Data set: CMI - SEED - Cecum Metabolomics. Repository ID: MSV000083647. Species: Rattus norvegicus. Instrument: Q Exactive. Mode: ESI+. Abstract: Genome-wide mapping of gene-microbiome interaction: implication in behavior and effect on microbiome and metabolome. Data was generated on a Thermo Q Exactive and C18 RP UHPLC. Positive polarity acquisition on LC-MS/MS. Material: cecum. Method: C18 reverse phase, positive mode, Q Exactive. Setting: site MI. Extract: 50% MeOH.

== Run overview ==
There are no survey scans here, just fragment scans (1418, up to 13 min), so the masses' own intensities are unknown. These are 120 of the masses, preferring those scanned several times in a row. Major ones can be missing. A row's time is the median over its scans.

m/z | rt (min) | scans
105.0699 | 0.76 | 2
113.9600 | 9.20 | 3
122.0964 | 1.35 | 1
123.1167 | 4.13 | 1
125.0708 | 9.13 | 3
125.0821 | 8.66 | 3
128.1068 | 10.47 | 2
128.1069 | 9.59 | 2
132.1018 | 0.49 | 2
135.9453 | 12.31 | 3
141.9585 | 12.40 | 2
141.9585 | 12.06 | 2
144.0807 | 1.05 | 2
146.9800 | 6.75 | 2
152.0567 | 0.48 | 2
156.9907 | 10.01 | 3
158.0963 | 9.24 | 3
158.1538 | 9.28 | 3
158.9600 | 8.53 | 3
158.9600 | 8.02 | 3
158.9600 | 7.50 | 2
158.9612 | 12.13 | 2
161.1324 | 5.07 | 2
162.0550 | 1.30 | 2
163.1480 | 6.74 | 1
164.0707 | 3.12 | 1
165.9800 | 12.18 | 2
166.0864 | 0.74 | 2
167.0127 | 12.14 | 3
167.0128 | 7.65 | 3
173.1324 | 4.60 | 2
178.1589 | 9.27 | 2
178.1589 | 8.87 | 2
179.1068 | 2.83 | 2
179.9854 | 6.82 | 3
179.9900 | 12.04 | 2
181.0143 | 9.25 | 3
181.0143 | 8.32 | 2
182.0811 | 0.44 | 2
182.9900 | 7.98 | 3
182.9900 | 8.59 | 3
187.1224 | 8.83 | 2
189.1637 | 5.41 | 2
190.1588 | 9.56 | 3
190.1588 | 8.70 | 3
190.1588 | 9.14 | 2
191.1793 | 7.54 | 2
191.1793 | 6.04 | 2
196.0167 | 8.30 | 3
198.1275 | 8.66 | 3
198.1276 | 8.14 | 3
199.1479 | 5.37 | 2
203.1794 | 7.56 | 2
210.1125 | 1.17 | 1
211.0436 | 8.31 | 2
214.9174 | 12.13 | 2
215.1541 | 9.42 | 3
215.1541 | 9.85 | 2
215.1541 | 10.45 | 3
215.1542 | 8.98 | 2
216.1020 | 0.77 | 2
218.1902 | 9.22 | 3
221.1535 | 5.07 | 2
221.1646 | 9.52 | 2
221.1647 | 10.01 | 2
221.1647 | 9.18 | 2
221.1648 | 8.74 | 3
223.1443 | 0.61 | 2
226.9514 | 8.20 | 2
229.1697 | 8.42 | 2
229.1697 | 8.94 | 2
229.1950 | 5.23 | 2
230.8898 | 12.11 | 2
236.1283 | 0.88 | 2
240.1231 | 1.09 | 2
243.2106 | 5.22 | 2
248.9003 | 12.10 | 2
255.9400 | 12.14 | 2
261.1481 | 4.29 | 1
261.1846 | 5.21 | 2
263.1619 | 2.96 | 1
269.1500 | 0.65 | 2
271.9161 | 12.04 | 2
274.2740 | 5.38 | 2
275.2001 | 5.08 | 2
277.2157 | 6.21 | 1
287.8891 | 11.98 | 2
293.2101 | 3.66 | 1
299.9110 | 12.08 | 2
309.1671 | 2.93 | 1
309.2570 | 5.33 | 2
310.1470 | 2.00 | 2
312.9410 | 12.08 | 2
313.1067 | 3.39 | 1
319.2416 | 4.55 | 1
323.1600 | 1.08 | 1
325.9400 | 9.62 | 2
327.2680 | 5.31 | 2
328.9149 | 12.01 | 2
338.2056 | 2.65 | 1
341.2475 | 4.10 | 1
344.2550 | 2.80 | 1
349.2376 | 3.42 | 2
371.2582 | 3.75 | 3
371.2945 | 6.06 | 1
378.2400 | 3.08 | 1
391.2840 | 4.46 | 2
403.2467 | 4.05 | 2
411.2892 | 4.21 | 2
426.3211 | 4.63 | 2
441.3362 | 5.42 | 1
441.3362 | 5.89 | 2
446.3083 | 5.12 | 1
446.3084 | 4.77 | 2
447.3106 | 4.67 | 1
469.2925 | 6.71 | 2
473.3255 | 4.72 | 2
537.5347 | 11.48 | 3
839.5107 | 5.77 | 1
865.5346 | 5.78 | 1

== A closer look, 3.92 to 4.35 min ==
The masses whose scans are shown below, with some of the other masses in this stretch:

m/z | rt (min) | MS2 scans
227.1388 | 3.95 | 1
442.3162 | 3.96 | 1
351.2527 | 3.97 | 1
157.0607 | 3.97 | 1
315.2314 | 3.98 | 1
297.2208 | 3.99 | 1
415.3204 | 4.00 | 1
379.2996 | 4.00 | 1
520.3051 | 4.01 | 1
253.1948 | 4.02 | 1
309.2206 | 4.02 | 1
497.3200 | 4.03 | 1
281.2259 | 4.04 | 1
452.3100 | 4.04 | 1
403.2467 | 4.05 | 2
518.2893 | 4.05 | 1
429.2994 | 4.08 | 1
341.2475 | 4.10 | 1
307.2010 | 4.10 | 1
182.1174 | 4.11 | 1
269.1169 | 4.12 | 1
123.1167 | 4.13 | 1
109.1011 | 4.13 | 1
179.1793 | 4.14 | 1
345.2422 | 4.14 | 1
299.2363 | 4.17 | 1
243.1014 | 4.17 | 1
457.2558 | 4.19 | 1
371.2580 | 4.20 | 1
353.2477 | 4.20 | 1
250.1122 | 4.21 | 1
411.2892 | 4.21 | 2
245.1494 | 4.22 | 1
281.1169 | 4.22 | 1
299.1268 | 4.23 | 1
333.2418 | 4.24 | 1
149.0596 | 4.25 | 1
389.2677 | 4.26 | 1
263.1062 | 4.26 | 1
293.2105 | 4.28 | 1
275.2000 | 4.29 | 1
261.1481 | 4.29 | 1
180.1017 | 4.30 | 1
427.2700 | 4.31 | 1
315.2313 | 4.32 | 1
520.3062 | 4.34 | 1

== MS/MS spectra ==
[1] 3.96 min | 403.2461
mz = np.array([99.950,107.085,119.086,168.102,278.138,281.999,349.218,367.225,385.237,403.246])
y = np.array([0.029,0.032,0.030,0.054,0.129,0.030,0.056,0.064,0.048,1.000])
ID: Tentative composition C24H35O5+. A better scan would help confirm this.

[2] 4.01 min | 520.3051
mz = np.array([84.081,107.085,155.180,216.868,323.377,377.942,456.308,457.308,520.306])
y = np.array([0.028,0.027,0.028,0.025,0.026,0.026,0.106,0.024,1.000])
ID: Tentative composition C27H47NNaO5S+. A better scan would help confirm this.
Annotated peaks:
520.306 C27H47NNaO5S+ precursor
456.308 C26H43NNaO4+ loss of CH4OS
155.180 C11H23+
107.085 C8H11+
84.081 C5H10N+

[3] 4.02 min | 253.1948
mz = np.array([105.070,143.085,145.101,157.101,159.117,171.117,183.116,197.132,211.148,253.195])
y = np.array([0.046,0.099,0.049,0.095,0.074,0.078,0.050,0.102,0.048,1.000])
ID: The ion is C19H25+.
Annotated peaks:
253.195 C19H25+ precursor
211.148 C16H19+ loss of C3H6
197.132 C15H17+ loss of C4H8
183.116 C14H15+ loss of C5H10
171.117 C13H15+ loss of C6H10
159.117 C12H15+ loss of C7H10
157.101 C12H13+ loss of C7H12
145.101 C11H13+
143.085 C11H11+
105.070 C8H9+
Possible structures (probability):
Dehydroepiandrosterone, CC12CCC3C(CC=C4CC(O)CCC43C)C1CCC2=O as [M+H-2H2O]+, p=0.23
Cc1ccc2c(c1)C(O)CC1C2CCC2(C)CCCC12 as [M+H-H2O]+, p=0.03
not listed, p=0.74

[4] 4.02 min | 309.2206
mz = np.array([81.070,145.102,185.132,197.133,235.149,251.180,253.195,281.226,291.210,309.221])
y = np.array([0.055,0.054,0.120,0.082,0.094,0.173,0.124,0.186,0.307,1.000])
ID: The ion is C22H29O+.
Annotated peaks:
309.221 C22H29O+ precursor
291.210 C22H27+ loss of H2O
281.226 C21H29+ loss of CO
253.195 C19H25+ loss of C3H4O
251.180 C19H23+ loss of C3H6O
197.133 C15H17+
185.132 C14H17+
145.102 C11H13+
81.070 C6H9+

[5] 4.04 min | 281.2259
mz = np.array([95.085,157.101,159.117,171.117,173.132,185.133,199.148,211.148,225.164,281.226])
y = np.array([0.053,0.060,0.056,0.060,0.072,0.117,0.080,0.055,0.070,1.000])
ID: The ion is C21H29+.
Annotated peaks:
281.226 C21H29+ precursor
225.164 C17H21+ loss of C4H8
211.148 C16H19+ loss of C5H10
199.148 C15H19+ loss of C6H10
185.133 C14H17+ loss of C7H12
173.132 C13H17+
171.117 C13H15+
159.117 C12H15+
157.101 C12H13+
95.085 C7H11+

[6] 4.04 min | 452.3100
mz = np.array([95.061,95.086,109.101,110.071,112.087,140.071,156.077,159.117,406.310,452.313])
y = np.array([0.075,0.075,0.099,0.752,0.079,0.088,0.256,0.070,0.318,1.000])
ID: C24H42N3O5+; most likely C24H41N3O5 as [M+H]+. No structure assigned.
Annotated peaks:
452.313 C24H42N3O5+ precursor
159.117 C12H15+
156.077 C6H10N3O2+
140.071 C7H10NO2+
112.087 C5H10N3+
110.071 C5H8N3+
109.101 C8H13+
95.086 C7H11+
95.061 C5H7N2+
Possible structures for C24H41N3O5 [M+H]+ (probability):
O=C(O)CCCCCCCCCCCCCCCCC(=O)NC(Cc1cnc[nH]1)C(=O)O (in silico), p=0.22
not listed, p=0.78

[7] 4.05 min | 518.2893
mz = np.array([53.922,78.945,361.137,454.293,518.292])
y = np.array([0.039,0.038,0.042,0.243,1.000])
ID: Tentative composition C27H45NNaO5S+. A better scan would help confirm this.
Annotated peaks:
518.292 C27H45NNaO5S+ precursor
454.293 C26H41NNaO4+ loss of CH4OS

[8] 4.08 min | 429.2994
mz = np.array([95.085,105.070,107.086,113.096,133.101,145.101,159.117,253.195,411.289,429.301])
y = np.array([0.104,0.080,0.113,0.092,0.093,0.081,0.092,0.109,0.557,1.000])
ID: The ion is C27H41O4+.
Annotated peaks:
429.301 C27H41O4+ precursor
411.289 C27H39O3+ loss of H2O
253.195 C19H25+
159.117 C12H15+
145.101 C11H13+
133.101 C10H13+
113.096 C7H13O+
107.086 C8H11+
105.070 C8H9+
95.085 C7H11+

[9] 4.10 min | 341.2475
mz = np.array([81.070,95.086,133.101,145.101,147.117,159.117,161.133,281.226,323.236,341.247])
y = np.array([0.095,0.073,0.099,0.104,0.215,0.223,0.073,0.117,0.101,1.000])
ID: The ion is C23H33O2+. Likely class: Steroids and steroid derivatives.
Annotated peaks:
341.247 C23H33O2+ precursor
323.236 C23H31O+ loss of H2O
281.226 C21H29+ loss of C2H4O2
161.133 C12H17+
159.117 C12H15+
147.117 C11H15+
145.101 C11H13+
133.101 C10H13+
95.086 C7H11+
81.070 C6H9+

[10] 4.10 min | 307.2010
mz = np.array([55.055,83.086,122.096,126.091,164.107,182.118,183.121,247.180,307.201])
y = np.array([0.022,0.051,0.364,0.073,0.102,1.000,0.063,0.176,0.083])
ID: Tentative composition C17H27N2O3+.
Annotated peaks:
307.201 C17H27N2O3+ precursor
247.180 C15H23N2O+ loss of C2H4O2
182.118 C10H16NO2+
164.107 C10H14NO+
126.091 C7H12NO+
122.096 C8H12N+
83.086 C6H11+

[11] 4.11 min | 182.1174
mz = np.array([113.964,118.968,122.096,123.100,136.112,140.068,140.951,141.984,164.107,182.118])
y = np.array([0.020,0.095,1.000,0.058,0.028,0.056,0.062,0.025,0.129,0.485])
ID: C10H16NO2+; most likely C10H15NO2 as [M+H]+. No structure assigned.
Annotated peaks:
182.118 C10H16NO2+ precursor
164.107 C10H14NO+ loss of H2O
122.096 C8H12N+ loss of C2H4O2

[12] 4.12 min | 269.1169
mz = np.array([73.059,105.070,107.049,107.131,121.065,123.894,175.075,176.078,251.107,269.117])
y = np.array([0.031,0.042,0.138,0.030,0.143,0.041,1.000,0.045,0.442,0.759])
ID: The ion is C17H17O3+.
Annotated peaks:
269.117 C17H17O3+ precursor
251.107 C17H15O2+ loss of H2O
175.075 C11H11O2+ loss of C6H6O
121.065 C8H9O+
107.049 C7H7O+
105.070 C8H9+

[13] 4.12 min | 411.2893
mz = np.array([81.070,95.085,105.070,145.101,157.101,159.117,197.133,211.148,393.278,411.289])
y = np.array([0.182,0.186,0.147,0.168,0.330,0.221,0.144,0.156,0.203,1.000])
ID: The ion is C27H39O3+.
Annotated peaks:
411.289 C27H39O3+ precursor
393.278 C27H37O2+ loss of H2O
211.148 C16H19+
197.133 C15H17+
159.117 C12H15+
157.101 C12H13+
145.101 C11H13+
105.070 C8H9+
95.085 C7H11+
81.070 C6H9+

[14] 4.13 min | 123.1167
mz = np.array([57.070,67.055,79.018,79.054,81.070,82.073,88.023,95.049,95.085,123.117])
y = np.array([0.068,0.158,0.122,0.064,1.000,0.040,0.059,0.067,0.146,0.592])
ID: The ion is C9H15+.
Annotated peaks:
123.117 C9H15+ precursor
95.085 C7H11+ loss of C2H4
81.070 C6H9+ loss of C3H6
79.054 C6H7+ loss of C3H8
67.055 C5H7+ loss of C4H8
57.070 C4H9+ loss of C5H6

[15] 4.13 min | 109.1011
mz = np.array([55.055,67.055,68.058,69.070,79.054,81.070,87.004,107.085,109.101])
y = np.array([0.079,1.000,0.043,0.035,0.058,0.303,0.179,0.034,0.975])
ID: The ion is C8H13+.
Annotated peaks:
109.101 C8H13+ precursor
81.070 C6H9+ loss of C2H4
79.054 C6H7+ loss of C2H6
67.055 C5H7+ loss of C3H6
55.055 C4H7+ loss of C4H6

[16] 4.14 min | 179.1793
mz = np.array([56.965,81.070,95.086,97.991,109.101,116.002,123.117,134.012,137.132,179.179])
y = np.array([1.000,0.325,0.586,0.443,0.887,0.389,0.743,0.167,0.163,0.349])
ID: Precursor loses C3H6 to 137.132, C4H8 to 123.117. Fragments with one fitting formula: 137.132 C10H17+, 123.117 C9H15+, 109.101 C8H13+, 95.086 C7H11+, 81.070 C6H9+. No confident formula. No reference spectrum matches.

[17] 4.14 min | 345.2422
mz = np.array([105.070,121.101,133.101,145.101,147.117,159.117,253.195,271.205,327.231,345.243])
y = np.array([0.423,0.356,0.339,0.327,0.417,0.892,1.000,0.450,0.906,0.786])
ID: Level 3: related to the [M+H-H2O]+ ion of a known compound, CC1(C(=O)O)CCCC2(C)C1CCC13CC(CCC21)C1(CO)OC31, with +C2H4 (+28.0313 Da). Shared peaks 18, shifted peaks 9. Ion formula C22H33O3+. The link is tentative.
Annotated peaks:
345.243 C22H33O3+ precursor
327.231 C22H31O2+ loss of H2O
271.205 C19H27O+ loss of C3H6O2
253.195 C19H25+ loss of C3H8O3
159.117 C12H15+
147.117 C11H15+
145.101 C11H13+
133.101 C10H13+
121.101 C9H13+
105.070 C8H9+

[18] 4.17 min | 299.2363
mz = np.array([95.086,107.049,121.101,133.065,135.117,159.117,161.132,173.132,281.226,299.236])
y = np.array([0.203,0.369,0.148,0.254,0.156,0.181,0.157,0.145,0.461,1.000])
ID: The ion is C21H31O+. Likely class: Steroids and steroid derivatives.
Annotated peaks:
299.236 C21H31O+ precursor
281.226 C21H29+ loss of H2O
173.132 C13H17+
161.132 C12H17+
159.117 C12H15+
135.117 C10H15+
133.065 C9H9O+
121.101 C9H13+
107.049 C7H7O+
95.086 C7H11+

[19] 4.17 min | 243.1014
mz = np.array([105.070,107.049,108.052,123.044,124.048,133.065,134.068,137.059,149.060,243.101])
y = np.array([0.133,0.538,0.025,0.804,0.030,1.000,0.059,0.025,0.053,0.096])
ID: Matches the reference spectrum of Equol. Formula C15H14O3, ion [M+H]+, structure Oc1ccc(C2COc3cc(O)ccc3C2)cc1. (Phenylpropanoids and polyketides / Isoflavonoids).
Annotated peaks:
243.101 C15H15O3+ precursor
149.060 C9H9O2+ from *C1COc2cc(O)ccc2C1
137.059 C8H9O2+
133.065 C9H9O+
123.044 C7H7O2+
107.049 C7H7O+ hydroxybenzyl
105.070 C8H9+

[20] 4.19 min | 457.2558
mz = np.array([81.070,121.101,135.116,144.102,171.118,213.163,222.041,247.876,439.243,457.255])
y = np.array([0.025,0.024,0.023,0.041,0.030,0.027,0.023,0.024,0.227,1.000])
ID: The ion is C25H38NaO6+. A better scan would help confirm this.

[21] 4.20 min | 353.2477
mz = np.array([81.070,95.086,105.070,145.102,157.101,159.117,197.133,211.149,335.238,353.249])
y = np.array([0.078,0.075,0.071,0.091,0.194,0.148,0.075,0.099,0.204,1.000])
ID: The ion is C24H33O2+. Likely class: Steroids and steroid derivatives. May be an in-source fragment.
Annotated peaks:
353.249 C24H33O2+ precursor
335.238 C24H31O+ loss of H2O
159.117 C12H15+
157.101 C12H13+
145.102 C11H13+
105.070 C8H9+
95.086 C7H11+
81.070 C6H9+

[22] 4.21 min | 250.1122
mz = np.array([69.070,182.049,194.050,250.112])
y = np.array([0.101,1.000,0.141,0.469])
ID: Tentatively N-(3-methylbut-2-enyl)-2-methylsulfanyl-7H-purin-6-amine, CSc1nc(NCC=C(C)C)c2[nH]cnc2n1 (C11H15N5S, [M+H]+).
Annotated peaks:
250.112 C11H16N5S+ precursor
194.050 C7H8N5S+ loss of C4H8
182.049 C6H8N5S+ loss of C5H8
69.070 C5H9+
Possible structures for C11H15N5S [M+H]+ (probability):
N-(3-methylbut-2-enyl)-2-methylsulfanyl-7H-purin-6-amine, CSc1nc(NCC=C(C)C)c2[nH]cnc2n1, p=0.62
not listed, p=0.38

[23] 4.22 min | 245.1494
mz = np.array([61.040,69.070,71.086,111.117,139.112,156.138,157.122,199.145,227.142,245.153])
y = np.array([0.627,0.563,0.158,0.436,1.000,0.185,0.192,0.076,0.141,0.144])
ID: Tentatively 2-(carbamoylcarbamoyl)-2-ethyl-3-methylhexanoic acid, CCCC(C)C(CC)(C(=O)O)C(=O)NC(N)=O (C11H20N2O4, [M+H]+). Likely class: Carboxylic acids and derivatives.
Annotated peaks:
157.122 C9H17O2+ loss of C2H4N2O2
156.138 C9H18NO+ loss of C2H3NO3
139.112 C9H15O+
111.117 C8H15+
71.086 C5H11+
69.070 C5H9+
Possible structures for C11H20N2O4 [M+H]+ (probability):
2-(carbamoylcarbamoyl)-2-ethyl-3-methylhexanoic acid, CCCC(C)C(CC)(C(=O)O)C(=O)NC(N)=O, p=0.66
not listed, p=0.34

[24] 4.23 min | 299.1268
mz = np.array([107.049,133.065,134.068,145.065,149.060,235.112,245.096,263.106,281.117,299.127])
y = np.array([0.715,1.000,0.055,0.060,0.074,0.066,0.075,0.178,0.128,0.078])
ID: C18H18O4, seen as [M+H]+. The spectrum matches Enterolactone, c1ccc(CC2COC(=O)C2Cc2cccc(O)c2)cc1O (MSI level 2). A positional isomer or stereoisomer could give the same spectrum.
Annotated peaks:
299.127 C18H19O4+ precursor
281.117 C18H17O3+ loss of H2O
263.106 C18H15O2+ loss of 2 H2O
245.096 C18H13O+ loss of 3 H2O
235.112 C17H15O+ loss of CH2O2 + H2O
149.060 C9H9O2+
145.065 C10H9O+
133.065 C9H9O+
107.049 C7H7O+ from *Cc1cccc(O)c1

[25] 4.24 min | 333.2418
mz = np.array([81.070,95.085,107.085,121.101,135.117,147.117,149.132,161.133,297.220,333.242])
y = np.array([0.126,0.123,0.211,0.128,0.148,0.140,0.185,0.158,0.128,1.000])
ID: C21H33O3+; most likely C21H32O3 as [M+H]+. No structure assigned. Likely class: Steroids and steroid derivatives.
Annotated peaks:
333.242 C21H33O3+ precursor
297.220 C21H29O+ loss of 2 H2O
161.133 C12H17+
149.132 C11H17+
147.117 C11H15+
135.117 C10H15+
121.101 C9H13+
107.085 C8H11+
95.085 C7H11+
81.070 C6H9+
Possible structures for C21H32O3 [M+H]+ (probability):
CC12CCC3C(CCC4CC(O)CCC43C)C1CC=C2C(=O)CO (in silico), p=0.10
Alfaxalone, CC(=O)C1CCC2C3CCC4CC(O)CCC4(C)C3C(=O)CC12C, p=0.07
CC(=O)C1=CC(O)C2C3CCC4CC(O)CCC4(C)C3CCC12C, p=0.06
CC(=O)C1CC2C3CCC4CC(O)CCC4(C)C3CCC2(C)C1=O, p=0.04
CC(=O)C12OC1CC1C3CCC4CC(O)CCC4(C)C3CCC12C, p=0.03
not listed, p=0.70

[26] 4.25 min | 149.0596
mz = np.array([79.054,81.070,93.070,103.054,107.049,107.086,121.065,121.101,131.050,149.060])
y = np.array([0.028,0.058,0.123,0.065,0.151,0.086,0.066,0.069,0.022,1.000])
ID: The ion is C9H9O2+.
Annotated peaks:
149.060 C9H9O2+ precursor
131.050 C9H7O+ loss of H2O
121.065 C8H9O+ loss of CO
107.049 C7H7O+ loss of C2H2O
103.054 C8H7+ loss of CH2O2
93.070 C7H9+ loss of C2O2
79.054 C6H7+ loss of C3H2O2

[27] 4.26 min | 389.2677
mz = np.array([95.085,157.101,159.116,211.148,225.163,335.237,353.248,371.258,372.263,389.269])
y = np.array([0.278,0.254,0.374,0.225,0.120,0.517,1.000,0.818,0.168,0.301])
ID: The ion is C24H37O4+. Likely class: Steroids and steroid derivatives.
Annotated peaks:
389.269 C24H37O4+ precursor
371.258 C24H35O3+ loss of H2O
353.248 C24H33O2+ loss of 2 H2O
335.237 C24H31O+ loss of 3 H2O
225.163 C17H21+
211.148 C16H19+
159.116 C12H15+
157.101 C12H13+
95.085 C7H11+

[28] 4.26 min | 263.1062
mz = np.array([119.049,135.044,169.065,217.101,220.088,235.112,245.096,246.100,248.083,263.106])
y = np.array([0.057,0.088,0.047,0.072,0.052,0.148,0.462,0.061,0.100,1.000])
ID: Comes out with scan 24, and together they fit one molecule, C18H18O4, as [M+H]+ there and [M+H-2H2O]+ here. The ion is then C18H15O2+.
Annotated peaks:
263.106 C18H15O2+ precursor
248.083 C17H12O2+•
245.096 C18H13O+ loss of H2O
235.112 C17H15O+ loss of CO
220.088 C16H12O+•
217.101 C17H13+ loss of CH2O2
169.065 C12H9O+ loss of C6H6O
135.044 C8H7O2+
119.049 C8H7O+

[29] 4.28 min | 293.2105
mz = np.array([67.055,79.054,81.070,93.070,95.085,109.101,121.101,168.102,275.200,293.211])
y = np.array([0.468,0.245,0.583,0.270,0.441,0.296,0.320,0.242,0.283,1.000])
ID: The ion is C18H29O3+.
Annotated peaks:
293.211 C18H29O3+ precursor
275.200 C18H27O2+ loss of H2O
121.101 C9H13+
109.101 C8H13+
95.085 C7H11+
93.070 C7H9+
81.070 C6H9+
79.054 C6H7+
67.055 C5H7+

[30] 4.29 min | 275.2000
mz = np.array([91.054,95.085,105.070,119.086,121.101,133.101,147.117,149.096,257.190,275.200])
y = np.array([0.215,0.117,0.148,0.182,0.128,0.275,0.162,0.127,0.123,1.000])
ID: The ion is C18H27O2+.
Annotated peaks:
275.200 C18H27O2+ precursor
257.190 C18H25O+ loss of H2O
149.096 C10H13O+
147.117 C11H15+
133.101 C10H13+
121.101 C9H13+
119.086 C9H11+
105.070 C8H9+
95.085 C7H11+
91.054 C7H7+

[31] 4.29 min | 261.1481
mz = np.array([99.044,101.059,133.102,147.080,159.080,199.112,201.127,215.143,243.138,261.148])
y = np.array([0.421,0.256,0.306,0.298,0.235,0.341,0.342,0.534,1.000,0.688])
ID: C16H21O3+; most likely C16H20O3 as [M+H]+. No structure assigned.
Annotated peaks:
261.148 C16H21O3+ precursor
243.138 C16H19O2+ loss of H2O
215.143 C15H19O+ loss of CH2O2
201.127 C14H17O+ loss of C2H4O2
199.112 C14H15O+ loss of C2H6O2
159.080 C11H11O+
147.080 C10H11O+
133.102 C10H13+
101.059 C5H9O2+
99.044 C5H7O2+
Possible structures (probability):
CC(O)C=CC1C=CC(=O)C1=CCCCCCC(=O)O as [M+H-H2O]+, p=0.07
CC=CCC1C=CC(=O)C1=CCC1CCCC(=O)O1 as [M+H]+, p=0.05
not listed, p=0.88

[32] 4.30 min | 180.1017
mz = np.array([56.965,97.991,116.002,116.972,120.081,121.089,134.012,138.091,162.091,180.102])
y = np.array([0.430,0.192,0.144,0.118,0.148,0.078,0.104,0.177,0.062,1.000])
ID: The ion is C10H14NO2+.

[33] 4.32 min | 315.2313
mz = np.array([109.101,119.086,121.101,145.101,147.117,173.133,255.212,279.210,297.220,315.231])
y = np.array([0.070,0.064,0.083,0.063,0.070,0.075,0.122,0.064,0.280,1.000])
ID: The ion is C21H31O2+. Likely class: Steroids and steroid derivatives.
Annotated peaks:
315.231 C21H31O2+ precursor
279.210 C21H27+ loss of 2 H2O
173.133 C13H17+
147.117 C11H15+
145.101 C11H13+
121.101 C9H13+
119.086 C9H11+
109.101 C8H13+

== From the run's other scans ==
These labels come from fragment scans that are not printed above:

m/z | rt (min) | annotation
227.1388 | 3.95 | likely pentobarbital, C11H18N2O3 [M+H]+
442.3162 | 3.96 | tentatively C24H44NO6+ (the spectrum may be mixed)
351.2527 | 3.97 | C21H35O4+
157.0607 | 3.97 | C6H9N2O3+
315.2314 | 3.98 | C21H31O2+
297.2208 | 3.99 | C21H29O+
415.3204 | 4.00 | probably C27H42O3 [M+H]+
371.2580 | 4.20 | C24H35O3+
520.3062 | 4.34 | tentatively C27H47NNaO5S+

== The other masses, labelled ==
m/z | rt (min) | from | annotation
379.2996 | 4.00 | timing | probably [M+H-2H2O]+ of the molecule that gives 415.3204 (C27H42O3)
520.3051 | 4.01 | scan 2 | tentatively C27H47NNaO5S+
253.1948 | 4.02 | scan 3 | C19H25+
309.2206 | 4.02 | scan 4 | C22H29O+
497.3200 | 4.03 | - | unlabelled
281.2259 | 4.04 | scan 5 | C21H29+
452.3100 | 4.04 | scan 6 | probably C24H41N3O5 [M+H]+
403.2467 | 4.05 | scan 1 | tentatively C24H35O5+
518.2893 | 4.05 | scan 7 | tentatively C27H45NNaO5S+
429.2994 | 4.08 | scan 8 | C27H41O4+
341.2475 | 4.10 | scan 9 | C23H33O2+
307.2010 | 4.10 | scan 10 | tentatively C17H27N2O3+
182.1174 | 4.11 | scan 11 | probably C10H15NO2 [M+H]+
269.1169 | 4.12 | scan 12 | C17H17O3+
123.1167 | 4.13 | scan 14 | C9H15+
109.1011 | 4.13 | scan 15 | C8H13+
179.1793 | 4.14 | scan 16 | unlabelled
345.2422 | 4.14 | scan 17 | C22H33O3+
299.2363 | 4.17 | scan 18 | C21H31O+
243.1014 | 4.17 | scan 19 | putatively Equol, C15H14O3 [M+H]+
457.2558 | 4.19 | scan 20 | probably C25H38NaO6+
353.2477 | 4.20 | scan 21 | C24H33O2+
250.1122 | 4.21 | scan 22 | tentatively N-(3-methylbut-2-enyl)-2-methylsulfanyl-7H-purin-6-amine, C11H15N5S [M+H]+
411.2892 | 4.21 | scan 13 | C27H39O3+
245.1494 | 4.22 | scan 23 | tentatively 2-(carbamoylcarbamoyl)-2-ethyl-3-methylhexanoic acid, C11H20N2O4 [M+H]+
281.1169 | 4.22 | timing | probably [M+H-H2O]+ of the molecule that gives 299.1268 (putatively Enterolactone)
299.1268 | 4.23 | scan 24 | putatively Enterolactone, C18H18O4 [M+H]+
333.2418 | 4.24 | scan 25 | probably C21H32O3 [M+H]+
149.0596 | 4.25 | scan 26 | C9H9O2+
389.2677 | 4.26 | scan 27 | C24H37O4+
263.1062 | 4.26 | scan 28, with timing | probably [M+H-2H2O]+ of the molecule that gives 299.1268 (putatively Enterolactone)
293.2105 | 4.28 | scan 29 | C18H29O3+
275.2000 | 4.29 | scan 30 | C18H27O2+
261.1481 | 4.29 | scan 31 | probably C16H20O3 [M+H]+
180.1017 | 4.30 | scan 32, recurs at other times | probably C10H14NO2+ (perhaps background, or a peak's tail)
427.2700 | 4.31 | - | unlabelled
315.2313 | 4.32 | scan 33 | C21H31O2+

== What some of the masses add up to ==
- At 4.00 min, 2 masses probably come from one molecule, C27H42O3: 415.3204 [M+H]+ and 379.2996 [M+H-2H2O]+.
- At 4.23 min, 3 masses probably come from one molecule, putatively Enterolactone (C18H18O4): 299.1268 [M+H]+, 281.1169 [M+H-H2O]+ and 263.1062 [M+H-2H2O]+.